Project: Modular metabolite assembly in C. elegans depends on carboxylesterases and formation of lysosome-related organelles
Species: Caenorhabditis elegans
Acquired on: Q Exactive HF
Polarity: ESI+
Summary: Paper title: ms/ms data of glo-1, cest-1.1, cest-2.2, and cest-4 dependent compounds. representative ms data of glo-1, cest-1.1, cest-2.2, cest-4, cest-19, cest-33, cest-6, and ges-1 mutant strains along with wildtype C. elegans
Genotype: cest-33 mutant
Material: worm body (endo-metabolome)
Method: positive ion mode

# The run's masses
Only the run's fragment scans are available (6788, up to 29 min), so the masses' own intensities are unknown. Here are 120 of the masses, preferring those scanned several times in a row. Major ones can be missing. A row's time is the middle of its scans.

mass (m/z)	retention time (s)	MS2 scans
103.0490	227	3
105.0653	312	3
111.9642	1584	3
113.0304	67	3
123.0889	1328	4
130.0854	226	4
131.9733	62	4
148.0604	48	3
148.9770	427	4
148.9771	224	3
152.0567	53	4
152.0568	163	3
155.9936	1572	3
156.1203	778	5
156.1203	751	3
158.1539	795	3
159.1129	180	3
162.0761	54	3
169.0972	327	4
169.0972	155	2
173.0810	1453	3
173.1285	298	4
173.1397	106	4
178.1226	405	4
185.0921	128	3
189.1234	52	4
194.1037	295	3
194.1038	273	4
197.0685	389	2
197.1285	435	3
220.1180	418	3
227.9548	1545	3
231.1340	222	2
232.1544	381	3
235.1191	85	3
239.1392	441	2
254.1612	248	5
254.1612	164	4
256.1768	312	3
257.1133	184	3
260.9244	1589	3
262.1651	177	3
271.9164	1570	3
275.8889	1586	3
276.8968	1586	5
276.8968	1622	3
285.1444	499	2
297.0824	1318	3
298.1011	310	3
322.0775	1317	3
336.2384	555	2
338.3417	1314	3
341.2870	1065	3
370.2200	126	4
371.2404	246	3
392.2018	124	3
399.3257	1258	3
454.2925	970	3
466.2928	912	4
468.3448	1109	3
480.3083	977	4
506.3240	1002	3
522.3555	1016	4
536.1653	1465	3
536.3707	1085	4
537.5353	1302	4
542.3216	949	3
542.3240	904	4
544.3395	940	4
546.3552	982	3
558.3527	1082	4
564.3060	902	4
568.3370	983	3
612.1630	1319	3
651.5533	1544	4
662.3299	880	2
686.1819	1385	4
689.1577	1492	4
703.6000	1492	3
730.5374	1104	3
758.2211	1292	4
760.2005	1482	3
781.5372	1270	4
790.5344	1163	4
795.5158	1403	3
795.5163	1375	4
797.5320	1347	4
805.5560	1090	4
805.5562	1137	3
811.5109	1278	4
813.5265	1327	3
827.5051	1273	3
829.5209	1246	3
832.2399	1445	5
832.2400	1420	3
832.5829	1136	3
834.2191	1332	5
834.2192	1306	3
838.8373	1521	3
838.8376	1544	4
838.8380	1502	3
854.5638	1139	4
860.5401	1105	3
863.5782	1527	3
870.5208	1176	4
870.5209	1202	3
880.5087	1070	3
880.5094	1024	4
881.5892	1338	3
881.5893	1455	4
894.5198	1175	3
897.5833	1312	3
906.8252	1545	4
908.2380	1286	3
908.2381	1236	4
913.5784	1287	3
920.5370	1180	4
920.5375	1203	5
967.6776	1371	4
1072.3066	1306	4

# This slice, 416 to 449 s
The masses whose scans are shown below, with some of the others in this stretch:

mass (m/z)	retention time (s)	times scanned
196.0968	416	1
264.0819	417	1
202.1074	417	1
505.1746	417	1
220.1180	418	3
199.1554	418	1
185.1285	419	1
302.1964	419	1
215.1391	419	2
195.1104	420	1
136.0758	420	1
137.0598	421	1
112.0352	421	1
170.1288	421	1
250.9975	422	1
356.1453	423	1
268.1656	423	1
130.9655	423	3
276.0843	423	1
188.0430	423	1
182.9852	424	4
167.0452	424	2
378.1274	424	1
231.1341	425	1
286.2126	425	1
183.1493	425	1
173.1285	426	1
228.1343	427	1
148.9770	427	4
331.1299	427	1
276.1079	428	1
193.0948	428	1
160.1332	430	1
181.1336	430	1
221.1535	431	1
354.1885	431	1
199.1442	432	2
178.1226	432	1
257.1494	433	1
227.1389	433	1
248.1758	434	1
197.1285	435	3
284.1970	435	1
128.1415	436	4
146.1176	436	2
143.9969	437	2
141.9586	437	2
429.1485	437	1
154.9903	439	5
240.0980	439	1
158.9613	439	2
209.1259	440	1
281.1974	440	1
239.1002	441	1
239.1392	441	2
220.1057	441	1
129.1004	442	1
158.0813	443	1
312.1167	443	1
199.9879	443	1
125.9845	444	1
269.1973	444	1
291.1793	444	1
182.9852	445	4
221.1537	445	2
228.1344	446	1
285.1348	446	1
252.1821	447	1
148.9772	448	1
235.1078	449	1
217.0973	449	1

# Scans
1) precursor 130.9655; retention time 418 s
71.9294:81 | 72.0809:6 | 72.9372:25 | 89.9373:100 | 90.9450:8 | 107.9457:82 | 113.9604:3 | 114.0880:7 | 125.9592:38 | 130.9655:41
Likely inorganic or metal-containing ion.

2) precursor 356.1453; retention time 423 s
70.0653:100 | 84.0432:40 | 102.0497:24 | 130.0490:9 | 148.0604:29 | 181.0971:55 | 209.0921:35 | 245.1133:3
Ion formula C15H22N3O7+; adduct and structure open. Another ion of the same compound would help confirm this.

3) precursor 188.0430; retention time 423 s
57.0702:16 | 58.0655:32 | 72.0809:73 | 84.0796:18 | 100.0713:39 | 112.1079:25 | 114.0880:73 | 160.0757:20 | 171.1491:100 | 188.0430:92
No formula scored well. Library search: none.

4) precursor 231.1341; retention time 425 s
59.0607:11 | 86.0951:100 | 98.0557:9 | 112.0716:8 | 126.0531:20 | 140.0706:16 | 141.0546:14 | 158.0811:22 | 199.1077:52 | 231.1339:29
Tentative composition C10H19N2O4+. Another ion of the same compound would help confirm this.
Annotated peaks: 59.0607 = C2H7N2+ | 86.0951 = C5H12N+ | 140.0706 = C7H10NO2+ (loss of C3H9NO2) | 141.0546 = C7H9O3+ (loss of C3H10N2O) | 231.1339 = precursor

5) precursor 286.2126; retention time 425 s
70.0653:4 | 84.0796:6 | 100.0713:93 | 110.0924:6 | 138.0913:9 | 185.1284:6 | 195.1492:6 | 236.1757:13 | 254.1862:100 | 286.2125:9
Tentative composition C14H28N3O3+. The call may need more than this one scan.

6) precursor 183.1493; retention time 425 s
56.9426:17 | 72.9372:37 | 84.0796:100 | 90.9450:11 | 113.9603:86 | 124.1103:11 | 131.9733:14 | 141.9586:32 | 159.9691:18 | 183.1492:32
Likely inorganic or metal-containing ion.

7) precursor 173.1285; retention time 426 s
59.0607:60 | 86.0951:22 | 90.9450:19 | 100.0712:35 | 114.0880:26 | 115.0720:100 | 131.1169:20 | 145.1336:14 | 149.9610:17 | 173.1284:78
C8H17N2O2+; most likely C8H16N2O2 as [M+H]+. No structure assigned.

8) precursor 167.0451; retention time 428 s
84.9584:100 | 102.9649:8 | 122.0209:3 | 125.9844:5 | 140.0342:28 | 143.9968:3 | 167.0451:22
Tentative composition C7H7N2O3+. The call may need more than this one scan. Some main peaks are unassigned, so the spectrum may be mixed.

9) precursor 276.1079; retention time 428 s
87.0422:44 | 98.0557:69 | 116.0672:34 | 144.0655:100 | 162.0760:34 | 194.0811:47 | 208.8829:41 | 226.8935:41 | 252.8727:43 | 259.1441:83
Losses from the precursor: C5H8O4 to 144.0655. Fragments with one fitting formula: 162.0760 C7H8N5+. No formula scored well. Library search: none.

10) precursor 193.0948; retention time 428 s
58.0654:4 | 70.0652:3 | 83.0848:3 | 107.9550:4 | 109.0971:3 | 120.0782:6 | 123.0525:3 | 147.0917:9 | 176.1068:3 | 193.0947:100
Fragments with one fitting formula: 83.0848 C6H11+. No formula scored well. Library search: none.

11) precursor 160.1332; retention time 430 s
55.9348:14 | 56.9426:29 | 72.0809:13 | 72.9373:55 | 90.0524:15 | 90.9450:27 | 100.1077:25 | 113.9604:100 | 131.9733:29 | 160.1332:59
Tentative composition C8H18NO2+. Some main peaks are unassigned, so the spectrum may be mixed.

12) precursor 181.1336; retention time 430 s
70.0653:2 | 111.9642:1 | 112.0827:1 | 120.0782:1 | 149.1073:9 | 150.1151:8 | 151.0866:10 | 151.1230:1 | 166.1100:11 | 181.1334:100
Tentative composition C10H17N2O+.

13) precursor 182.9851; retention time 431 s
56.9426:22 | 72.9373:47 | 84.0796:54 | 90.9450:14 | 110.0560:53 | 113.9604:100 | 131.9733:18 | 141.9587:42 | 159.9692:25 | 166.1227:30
Likely inorganic or metal-containing ion. A better scan would help confirm this.

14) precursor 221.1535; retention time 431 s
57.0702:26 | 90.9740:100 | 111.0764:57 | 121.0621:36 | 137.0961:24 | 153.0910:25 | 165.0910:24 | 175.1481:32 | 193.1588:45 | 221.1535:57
Tentative composition C14H21O2+. The call may need more than this one scan.

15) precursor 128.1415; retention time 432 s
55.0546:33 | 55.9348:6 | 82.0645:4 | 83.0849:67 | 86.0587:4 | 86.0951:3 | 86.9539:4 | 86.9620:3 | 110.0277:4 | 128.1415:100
Fragments with one fitting formula: 83.0849 C6H11+. No formula scored well. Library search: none.

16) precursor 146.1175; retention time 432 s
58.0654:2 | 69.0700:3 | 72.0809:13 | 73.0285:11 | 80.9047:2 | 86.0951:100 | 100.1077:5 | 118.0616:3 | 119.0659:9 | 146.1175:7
Ion formula C7H16NO2+; adduct and structure open. Class: Carboxylic acids and derivatives.
Annotated peaks: 72.0809 = C4H10N+ (loss of C3H6O2) | 73.0285 = C3H5O2+ (loss of C4H11N) | 86.0951 = C5H12N+ (loss of C2H4O2) | 146.1175 = precursor

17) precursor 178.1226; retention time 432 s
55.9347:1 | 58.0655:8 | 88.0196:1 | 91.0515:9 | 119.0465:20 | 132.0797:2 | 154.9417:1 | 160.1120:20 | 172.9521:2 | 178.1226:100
C11H16NO+; most likely C11H15NO as [M+H]+. No structure assigned.

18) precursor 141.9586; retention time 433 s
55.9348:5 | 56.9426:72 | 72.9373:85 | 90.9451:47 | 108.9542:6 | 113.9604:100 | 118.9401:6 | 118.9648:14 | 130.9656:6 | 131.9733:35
Likely inorganic or metal-containing ion.

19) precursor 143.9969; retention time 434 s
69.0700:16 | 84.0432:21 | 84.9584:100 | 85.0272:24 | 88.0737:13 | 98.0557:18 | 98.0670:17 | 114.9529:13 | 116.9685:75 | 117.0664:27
Likely inorganic or metal-containing ion.

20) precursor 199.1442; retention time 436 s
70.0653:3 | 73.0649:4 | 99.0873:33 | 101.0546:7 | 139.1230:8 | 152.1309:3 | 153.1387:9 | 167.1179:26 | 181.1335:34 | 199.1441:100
Ion formula C10H19N2O2+; adduct and structure open. A better scan would help confirm this.

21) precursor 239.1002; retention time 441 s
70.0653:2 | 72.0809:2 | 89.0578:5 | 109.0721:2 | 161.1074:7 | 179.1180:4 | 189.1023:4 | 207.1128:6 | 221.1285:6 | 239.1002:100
No formula scored well. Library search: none.

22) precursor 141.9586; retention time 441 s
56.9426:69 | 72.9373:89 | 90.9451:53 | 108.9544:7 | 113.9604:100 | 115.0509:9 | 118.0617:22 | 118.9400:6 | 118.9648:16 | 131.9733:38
Likely inorganic or metal-containing ion.

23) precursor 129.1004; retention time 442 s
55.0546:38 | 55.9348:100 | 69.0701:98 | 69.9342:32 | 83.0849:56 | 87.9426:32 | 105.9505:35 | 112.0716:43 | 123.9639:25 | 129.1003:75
Fragments with one fitting formula: 83.0849 C6H11+. No formula scored well. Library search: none.

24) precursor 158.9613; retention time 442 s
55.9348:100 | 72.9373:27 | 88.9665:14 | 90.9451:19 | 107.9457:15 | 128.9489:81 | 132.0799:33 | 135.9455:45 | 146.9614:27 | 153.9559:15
Likely salt cluster ion.

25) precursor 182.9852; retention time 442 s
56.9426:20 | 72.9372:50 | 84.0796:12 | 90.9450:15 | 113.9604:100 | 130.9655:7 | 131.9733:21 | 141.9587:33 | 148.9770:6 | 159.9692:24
Likely inorganic or metal-containing ion.

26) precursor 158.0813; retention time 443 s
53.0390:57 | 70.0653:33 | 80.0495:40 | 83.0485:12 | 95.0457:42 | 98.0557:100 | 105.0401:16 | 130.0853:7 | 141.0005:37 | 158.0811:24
Ion formula C7H12NO3+; adduct and structure open. Some main peaks are unassigned, so the spectrum may be mixed.

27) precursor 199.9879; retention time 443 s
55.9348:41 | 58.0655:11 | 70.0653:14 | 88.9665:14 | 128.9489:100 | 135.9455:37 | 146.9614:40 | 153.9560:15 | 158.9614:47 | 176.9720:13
Likely inorganic or metal-containing ion.

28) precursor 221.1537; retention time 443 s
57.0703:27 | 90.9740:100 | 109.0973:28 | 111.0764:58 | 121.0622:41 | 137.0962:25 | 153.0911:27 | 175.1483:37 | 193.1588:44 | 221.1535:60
Tentative composition C14H21O2+. The call may need more than this one scan.

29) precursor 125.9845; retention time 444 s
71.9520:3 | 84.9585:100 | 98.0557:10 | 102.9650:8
Probably not a sample metabolite as such: calcium adduct ion, CaC3H4NO2+.

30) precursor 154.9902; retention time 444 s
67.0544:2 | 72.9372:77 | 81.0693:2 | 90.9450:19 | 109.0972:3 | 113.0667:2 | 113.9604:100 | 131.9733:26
Likely inorganic or metal-containing ion.

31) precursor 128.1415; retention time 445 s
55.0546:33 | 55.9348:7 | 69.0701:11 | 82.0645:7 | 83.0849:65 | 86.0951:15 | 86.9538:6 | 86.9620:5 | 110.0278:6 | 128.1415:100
Losses from the precursor: C3H6 to 86.0951. Fragments with one fitting formula: 83.0849 C6H11+. No formula scored well. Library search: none.

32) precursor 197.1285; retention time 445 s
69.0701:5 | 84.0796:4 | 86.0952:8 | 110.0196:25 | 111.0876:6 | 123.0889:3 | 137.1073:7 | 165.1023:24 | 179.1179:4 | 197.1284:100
C10H17N2O2+; most likely C10H16N2O2 as [M+H]+. No structure assigned.

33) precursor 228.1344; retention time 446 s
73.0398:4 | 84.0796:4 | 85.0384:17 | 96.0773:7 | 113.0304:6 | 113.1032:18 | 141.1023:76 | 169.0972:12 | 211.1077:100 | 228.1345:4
Tentative composition C10H18N3O3+. Another ion of the same compound would help confirm this.

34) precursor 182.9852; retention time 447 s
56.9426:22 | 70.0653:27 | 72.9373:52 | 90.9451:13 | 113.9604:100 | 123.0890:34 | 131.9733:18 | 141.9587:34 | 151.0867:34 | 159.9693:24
Likely inorganic or metal-containing ion.

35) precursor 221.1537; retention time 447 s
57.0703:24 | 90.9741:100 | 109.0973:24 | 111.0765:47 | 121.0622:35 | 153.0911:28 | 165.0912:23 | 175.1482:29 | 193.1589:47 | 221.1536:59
Losses from the precursor: CH2O2 to 175.1482, C5H8 to 153.0911. No formula scored well. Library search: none.

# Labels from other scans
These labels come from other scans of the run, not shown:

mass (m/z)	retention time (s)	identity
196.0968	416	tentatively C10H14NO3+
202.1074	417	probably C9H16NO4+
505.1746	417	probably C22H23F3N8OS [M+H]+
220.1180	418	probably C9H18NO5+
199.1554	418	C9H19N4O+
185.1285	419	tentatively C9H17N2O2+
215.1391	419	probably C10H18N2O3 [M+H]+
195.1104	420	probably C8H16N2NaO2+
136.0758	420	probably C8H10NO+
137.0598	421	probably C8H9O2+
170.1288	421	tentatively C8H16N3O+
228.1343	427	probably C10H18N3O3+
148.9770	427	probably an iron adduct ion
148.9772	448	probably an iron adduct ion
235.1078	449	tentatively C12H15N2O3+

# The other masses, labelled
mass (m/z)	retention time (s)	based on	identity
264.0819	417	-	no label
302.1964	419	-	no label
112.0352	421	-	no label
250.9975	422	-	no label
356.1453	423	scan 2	probably C15H22N3O7+
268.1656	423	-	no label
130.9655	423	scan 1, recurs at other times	probably an inorganic or metal-containing ion (perhaps background, or a peak's tail)
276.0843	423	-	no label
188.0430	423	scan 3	no label
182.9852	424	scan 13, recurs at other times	probably an inorganic or metal-containing ion (perhaps background, or a peak's tail)
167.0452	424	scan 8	tentatively C7H7N2O3+ (the spectrum may be mixed)
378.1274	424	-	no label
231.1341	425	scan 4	tentatively C10H19N2O4+
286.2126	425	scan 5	tentatively C14H28N3O3+
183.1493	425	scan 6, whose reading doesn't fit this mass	no label
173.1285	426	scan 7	probably C8H16N2O2 [M+H]+
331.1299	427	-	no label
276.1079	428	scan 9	no label
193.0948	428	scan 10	no label
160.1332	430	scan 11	tentatively C8H18NO2+ (the spectrum may be mixed)
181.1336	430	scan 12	tentatively C10H17N2O+
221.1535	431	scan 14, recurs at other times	tentatively C14H21O2+ (perhaps background, or a peak's tail)
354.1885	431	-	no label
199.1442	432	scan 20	probably C10H19N2O2+
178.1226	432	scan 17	probably C11H15NO [M+H]+
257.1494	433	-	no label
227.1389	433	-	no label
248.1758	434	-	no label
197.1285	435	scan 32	probably C10H16N2O2 [M+H]+
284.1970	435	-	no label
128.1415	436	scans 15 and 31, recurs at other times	no label (perhaps background, or a peak's tail)
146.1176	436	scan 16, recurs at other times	C7H16NO2+ (perhaps background, or a peak's tail)
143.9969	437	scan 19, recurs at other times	probably an inorganic or metal-containing ion (perhaps background, or a peak's tail)
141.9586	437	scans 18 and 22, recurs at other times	probably an inorganic or metal-containing ion (perhaps background, or a peak's tail)
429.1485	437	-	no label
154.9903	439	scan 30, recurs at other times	probably an inorganic or metal-containing ion (perhaps background, or a peak's tail)
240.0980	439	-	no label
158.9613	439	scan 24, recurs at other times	probably a salt cluster ion (perhaps background, or a peak's tail)
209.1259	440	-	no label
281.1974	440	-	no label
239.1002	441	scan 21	no label
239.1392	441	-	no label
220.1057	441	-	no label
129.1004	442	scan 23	no label
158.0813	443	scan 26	probably C7H12NO3+ (the spectrum may be mixed)
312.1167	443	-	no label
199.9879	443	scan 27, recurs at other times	probably an inorganic or metal-containing ion (perhaps background, or a peak's tail)
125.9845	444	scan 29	probably a calcium adduct ion
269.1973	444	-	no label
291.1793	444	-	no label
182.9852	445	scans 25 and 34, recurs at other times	probably an inorganic or metal-containing ion (perhaps background, or a peak's tail)
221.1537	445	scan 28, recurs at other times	tentatively C14H21O2+ (perhaps background, or a peak's tail)
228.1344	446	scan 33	tentatively C10H18N3O3+
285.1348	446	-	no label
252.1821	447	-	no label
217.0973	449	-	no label